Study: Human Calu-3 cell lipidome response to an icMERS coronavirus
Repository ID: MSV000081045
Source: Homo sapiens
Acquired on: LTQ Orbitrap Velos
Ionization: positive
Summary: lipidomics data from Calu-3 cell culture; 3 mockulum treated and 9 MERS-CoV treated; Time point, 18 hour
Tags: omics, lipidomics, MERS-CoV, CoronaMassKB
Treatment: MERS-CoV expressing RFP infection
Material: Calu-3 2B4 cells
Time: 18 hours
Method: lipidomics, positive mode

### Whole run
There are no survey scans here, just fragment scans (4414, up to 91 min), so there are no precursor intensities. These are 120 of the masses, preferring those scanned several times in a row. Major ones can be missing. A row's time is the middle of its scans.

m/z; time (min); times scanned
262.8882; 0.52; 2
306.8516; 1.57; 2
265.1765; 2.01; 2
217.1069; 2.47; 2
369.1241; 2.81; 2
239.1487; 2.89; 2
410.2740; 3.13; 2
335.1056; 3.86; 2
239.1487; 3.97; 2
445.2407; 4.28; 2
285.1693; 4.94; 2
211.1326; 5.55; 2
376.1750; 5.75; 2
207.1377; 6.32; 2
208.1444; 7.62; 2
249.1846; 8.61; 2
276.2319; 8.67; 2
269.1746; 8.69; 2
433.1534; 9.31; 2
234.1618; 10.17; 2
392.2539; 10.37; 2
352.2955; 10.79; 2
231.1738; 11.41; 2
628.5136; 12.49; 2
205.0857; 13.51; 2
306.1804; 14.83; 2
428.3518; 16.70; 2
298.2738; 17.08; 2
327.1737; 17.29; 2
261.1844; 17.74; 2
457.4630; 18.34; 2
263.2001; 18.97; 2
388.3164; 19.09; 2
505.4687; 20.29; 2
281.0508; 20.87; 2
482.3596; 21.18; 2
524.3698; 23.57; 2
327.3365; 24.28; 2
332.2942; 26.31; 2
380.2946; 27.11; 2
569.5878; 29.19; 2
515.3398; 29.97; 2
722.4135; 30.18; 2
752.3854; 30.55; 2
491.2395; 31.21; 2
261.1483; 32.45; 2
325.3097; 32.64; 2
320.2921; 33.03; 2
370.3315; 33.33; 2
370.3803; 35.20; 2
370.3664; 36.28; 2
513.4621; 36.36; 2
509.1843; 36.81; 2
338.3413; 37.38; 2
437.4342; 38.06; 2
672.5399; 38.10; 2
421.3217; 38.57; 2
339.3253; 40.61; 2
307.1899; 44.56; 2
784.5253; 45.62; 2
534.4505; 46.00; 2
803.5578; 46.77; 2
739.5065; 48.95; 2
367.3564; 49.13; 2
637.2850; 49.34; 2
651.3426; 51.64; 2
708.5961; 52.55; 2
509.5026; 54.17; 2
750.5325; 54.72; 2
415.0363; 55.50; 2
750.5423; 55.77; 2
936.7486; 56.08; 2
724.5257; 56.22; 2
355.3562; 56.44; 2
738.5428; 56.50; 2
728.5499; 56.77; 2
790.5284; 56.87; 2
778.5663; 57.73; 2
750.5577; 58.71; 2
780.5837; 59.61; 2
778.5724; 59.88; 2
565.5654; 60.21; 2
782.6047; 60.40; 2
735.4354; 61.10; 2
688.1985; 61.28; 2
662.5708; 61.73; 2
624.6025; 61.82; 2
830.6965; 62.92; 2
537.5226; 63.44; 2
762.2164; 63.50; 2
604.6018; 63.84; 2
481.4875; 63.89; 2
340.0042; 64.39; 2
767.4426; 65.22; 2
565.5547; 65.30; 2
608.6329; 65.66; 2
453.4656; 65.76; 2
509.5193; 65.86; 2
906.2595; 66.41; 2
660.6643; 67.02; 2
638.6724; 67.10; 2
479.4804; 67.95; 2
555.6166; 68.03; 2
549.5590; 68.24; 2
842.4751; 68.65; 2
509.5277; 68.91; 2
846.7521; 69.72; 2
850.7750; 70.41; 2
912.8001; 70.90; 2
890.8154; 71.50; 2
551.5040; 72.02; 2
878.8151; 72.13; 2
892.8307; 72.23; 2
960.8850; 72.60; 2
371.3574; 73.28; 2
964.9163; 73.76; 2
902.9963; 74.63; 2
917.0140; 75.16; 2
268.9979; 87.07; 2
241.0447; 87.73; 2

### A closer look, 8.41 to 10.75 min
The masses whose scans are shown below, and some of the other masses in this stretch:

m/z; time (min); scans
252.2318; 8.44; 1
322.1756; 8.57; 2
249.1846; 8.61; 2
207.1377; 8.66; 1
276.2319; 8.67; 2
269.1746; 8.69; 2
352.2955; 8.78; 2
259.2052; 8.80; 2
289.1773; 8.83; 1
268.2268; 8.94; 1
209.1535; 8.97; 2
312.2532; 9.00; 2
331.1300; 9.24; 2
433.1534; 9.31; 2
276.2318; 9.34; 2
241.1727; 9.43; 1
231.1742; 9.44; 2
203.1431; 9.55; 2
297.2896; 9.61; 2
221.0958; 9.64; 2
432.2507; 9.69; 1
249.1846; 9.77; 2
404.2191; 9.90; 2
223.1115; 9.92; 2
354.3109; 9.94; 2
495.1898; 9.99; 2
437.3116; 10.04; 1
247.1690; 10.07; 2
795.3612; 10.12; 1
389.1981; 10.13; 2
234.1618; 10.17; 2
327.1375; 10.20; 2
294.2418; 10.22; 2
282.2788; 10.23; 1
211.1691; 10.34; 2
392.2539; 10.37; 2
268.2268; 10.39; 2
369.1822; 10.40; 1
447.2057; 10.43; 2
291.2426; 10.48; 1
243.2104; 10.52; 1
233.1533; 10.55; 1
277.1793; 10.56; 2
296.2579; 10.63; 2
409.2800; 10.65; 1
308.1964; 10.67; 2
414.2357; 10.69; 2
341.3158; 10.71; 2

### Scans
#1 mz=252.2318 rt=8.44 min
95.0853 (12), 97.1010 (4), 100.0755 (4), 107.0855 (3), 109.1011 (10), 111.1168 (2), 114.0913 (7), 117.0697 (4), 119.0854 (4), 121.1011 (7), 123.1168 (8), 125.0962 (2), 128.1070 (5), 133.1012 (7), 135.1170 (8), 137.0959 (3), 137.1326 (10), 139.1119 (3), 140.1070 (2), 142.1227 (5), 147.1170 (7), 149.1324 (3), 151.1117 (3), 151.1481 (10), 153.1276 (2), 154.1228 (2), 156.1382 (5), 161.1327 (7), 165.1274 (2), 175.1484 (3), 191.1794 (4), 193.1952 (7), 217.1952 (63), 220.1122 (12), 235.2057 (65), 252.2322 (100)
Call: Neutral losses: NH3 to 235.2057, H2O + NH3 to 217.1952. Assigned ions: 235.2057 C16H27O+, 217.1952 C16H25+, 109.1011 C8H13+, 95.0853 C7H11+. Likely formula C16H29NO ([M+H]+, ion C16H30NO+). Class: Fatty Acyls.

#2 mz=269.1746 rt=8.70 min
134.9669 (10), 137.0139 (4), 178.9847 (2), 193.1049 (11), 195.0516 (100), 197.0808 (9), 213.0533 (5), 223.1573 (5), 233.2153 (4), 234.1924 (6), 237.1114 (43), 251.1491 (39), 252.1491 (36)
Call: Ion formula C15H25O4+; adduct and structure open. A better scan would help confirm this. Some main peaks are unassigned, so the spectrum may be mixed.

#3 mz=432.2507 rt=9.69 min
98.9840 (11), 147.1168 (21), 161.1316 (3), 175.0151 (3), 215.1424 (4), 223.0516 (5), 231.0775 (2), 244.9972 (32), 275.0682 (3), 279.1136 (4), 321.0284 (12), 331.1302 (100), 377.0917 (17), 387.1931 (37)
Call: Neutral losses: C2H7N to 387.1931. Low-mass fragments fit 147.1168 C11H15+. Formula: undetermined. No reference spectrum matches.

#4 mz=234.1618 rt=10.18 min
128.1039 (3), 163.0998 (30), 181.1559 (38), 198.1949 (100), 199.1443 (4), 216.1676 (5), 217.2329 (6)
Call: Tentative composition C12H25ClNO+. A better scan would help confirm this. Some main peaks are unassigned, so the spectrum may be mixed.

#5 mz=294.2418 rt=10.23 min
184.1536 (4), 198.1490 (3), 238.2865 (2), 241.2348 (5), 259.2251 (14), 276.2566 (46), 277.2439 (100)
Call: Ion formula C18H32NO2+; adduct and structure open. A better scan would help confirm this. Some main peaks are unassigned, so the spectrum may be mixed.

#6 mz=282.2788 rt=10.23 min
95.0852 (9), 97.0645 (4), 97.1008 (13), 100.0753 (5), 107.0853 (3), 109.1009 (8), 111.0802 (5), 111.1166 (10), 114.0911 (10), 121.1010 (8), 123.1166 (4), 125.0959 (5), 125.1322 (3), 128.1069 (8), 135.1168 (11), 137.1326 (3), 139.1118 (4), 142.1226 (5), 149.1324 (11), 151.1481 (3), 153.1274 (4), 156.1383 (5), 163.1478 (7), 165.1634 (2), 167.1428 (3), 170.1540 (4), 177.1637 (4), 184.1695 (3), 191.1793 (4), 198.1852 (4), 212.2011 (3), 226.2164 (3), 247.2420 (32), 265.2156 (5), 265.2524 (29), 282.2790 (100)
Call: Neutral losses: NH3 to 265.2524, H2O + NH3 to 247.2420, C4H8 to 226.2164. Peaks explained: 265.2524 C18H33O+, 247.2420 C18H31+. Tentatively the lipid FA 18:1 amide (C18H35NO, [M+H]+).

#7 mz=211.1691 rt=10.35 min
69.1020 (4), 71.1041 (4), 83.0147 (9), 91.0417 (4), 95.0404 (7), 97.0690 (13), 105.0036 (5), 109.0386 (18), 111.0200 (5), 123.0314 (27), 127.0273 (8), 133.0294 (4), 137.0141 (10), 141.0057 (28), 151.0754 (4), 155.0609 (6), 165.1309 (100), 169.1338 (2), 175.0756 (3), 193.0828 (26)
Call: Tentative composition C13H23O2+. A better scan would help confirm this. Some main peaks are unassigned, so the spectrum may be mixed.

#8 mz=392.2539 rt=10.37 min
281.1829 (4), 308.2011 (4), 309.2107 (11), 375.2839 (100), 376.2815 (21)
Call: Ion formula C21H34N3O4+; adduct and structure open. A better scan would help confirm this. Some main peaks are unassigned, so the spectrum may be mixed.

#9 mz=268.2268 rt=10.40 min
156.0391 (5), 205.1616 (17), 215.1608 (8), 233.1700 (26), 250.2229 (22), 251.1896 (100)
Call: Ion formula C16H30NO2+; adduct and structure open. A better scan would help confirm this.

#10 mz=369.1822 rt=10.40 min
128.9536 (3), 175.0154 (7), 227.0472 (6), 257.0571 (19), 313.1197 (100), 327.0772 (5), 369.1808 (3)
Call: Neutral losses: C4H8 to 313.1197. Tentative formulas, best first: C19H30O5P+, score 0.47. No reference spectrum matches.

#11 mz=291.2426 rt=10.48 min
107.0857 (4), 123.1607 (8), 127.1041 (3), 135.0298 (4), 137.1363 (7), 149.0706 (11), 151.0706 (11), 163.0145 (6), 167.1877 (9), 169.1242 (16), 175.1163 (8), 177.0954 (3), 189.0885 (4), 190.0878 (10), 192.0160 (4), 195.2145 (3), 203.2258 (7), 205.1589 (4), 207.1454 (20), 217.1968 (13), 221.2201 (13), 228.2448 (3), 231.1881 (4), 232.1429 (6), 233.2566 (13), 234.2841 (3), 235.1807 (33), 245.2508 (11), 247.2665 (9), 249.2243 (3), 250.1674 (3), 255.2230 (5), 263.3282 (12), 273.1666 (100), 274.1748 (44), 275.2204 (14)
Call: Neutral losses: C4H8 to 235.1807. Tentative composition C18H31N2O+. A better scan would help confirm this.

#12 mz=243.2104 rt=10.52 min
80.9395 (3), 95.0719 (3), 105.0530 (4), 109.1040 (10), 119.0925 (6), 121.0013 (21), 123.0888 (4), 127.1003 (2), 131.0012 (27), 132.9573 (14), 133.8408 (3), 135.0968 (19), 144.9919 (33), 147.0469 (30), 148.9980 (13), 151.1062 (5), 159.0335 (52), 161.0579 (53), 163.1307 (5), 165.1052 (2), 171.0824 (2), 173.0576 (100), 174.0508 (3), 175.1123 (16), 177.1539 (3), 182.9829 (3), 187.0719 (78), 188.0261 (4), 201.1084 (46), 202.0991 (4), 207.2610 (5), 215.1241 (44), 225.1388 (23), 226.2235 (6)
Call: Ion formula C18H27+; adduct and structure open. A better scan would help confirm this. Some main peaks are unassigned, so the spectrum may be mixed.

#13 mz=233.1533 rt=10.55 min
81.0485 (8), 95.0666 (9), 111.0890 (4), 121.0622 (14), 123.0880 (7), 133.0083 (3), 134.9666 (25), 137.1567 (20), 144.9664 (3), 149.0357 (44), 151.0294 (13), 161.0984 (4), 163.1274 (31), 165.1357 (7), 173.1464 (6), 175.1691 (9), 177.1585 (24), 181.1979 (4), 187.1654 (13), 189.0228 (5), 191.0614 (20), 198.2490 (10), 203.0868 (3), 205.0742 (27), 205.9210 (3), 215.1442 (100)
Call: Tentative composition C15H21O2+. Some main peaks are unassigned, so the spectrum may be mixed.

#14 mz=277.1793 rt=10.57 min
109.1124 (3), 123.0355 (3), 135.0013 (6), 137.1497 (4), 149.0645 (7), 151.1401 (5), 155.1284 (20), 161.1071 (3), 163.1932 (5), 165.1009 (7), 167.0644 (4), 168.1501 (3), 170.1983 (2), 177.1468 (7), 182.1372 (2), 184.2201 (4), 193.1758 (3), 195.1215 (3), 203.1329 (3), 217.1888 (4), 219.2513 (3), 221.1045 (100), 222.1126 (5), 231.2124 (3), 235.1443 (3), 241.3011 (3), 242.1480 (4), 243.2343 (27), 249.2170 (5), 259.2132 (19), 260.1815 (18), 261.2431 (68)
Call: Ion formula C17H25O3+; adduct and structure open. A better scan would help confirm this. Some main peaks are unassigned, so the spectrum may be mixed.

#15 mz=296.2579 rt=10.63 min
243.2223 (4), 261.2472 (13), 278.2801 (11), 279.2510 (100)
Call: Ion formula C18H34NO2+; adduct and structure open. A better scan would help confirm this. Some main peaks are unassigned, so the spectrum may be mixed.

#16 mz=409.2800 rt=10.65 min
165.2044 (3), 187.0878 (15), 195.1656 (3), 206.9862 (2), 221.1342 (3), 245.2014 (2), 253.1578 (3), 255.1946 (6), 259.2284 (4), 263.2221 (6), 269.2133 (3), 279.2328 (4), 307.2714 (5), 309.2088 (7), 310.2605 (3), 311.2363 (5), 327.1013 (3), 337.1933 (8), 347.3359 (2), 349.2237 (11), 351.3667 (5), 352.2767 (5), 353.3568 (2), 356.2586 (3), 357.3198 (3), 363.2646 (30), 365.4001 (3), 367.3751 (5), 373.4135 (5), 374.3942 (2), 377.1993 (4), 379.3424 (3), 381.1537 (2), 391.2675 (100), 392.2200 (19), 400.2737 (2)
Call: Tentative formulas, best first: C20H41O8+, score 0.34. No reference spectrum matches.

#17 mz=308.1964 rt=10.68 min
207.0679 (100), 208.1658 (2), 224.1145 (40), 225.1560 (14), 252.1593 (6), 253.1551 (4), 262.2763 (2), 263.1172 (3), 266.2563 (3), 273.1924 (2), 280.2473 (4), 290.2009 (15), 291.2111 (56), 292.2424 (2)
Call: Ion formula C16H26N3O3+; adduct and structure open. A better scan would help confirm this. Some main peaks are unassigned, so the spectrum may be mixed.

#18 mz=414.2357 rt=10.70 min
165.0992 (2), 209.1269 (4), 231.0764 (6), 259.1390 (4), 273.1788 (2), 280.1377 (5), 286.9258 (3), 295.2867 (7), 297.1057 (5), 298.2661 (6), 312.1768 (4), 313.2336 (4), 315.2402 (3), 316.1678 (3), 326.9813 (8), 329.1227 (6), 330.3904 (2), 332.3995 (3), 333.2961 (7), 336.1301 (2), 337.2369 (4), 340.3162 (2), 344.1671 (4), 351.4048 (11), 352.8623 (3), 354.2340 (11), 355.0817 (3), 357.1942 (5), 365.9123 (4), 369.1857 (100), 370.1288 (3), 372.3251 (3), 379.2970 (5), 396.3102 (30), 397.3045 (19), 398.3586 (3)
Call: Ion formula C21H33N3NaO4+; adduct and structure open. Another ion of the same compound would help confirm this.

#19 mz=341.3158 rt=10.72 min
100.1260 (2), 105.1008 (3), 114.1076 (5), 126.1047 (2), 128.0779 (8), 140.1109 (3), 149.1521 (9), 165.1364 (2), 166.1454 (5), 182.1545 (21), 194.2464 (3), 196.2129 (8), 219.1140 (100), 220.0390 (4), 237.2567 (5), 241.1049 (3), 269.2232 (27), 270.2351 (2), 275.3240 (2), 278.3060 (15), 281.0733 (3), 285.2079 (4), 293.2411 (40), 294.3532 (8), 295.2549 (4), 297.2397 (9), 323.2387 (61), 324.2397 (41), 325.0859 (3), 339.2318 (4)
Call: Tentative composition C20H41N2O2+. A better scan would help confirm this. Some main peaks are unassigned, so the spectrum may be mixed.

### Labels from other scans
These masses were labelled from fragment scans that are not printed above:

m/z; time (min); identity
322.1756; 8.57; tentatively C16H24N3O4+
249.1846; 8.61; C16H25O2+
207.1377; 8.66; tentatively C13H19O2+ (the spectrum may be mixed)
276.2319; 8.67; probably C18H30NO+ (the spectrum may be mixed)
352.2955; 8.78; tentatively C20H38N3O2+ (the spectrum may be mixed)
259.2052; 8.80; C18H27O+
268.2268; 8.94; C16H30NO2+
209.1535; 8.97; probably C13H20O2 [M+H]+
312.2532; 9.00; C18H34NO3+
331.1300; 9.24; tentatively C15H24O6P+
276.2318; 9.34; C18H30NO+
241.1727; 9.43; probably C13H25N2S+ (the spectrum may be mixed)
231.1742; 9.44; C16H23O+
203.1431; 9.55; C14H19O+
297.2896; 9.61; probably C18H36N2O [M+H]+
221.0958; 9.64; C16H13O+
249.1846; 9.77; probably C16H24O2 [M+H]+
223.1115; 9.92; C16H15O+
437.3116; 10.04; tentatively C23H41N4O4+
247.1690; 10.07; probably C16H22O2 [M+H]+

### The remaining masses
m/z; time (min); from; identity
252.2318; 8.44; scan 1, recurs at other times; probably C16H29NO [M+H]+ (perhaps background, or a peak's tail)
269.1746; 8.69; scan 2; probably C15H25O4+ (the spectrum may be mixed)
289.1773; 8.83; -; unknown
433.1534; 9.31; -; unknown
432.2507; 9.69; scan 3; unknown
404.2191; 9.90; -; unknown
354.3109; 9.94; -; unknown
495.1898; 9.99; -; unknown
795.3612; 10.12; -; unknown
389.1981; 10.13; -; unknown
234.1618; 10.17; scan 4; tentatively C12H25ClNO+ (the spectrum may be mixed)
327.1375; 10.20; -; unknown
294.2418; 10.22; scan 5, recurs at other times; probably C18H32NO2+ (the spectrum may be mixed) (perhaps background, or a peak's tail)
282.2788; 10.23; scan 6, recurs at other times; tentatively FA 18:1 amide, C18H35NO [M+H]+, usually a lab contaminant (perhaps background, or a peak's tail)
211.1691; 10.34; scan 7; tentatively C13H23O2+ (the spectrum may be mixed)
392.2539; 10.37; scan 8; probably C21H34N3O4+ (the spectrum may be mixed)
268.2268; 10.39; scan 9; probably C16H30NO2+
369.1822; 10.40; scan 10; unknown
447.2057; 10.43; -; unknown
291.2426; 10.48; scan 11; tentatively C18H31N2O+
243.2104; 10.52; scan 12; probably C18H27+ (the spectrum may be mixed)
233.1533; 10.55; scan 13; tentatively C15H21O2+ (the spectrum may be mixed)
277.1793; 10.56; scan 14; probably C17H25O3+ (the spectrum may be mixed)
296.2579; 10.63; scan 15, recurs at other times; probably C18H34NO2+ (the spectrum may be mixed) (perhaps background, or a peak's tail)
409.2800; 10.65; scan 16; unknown
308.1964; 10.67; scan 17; probably C16H26N3O3+ (the spectrum may be mixed)
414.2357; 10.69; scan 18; probably C21H33N3NaO4+
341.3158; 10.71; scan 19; tentatively C20H41N2O2+ (the spectrum may be mixed)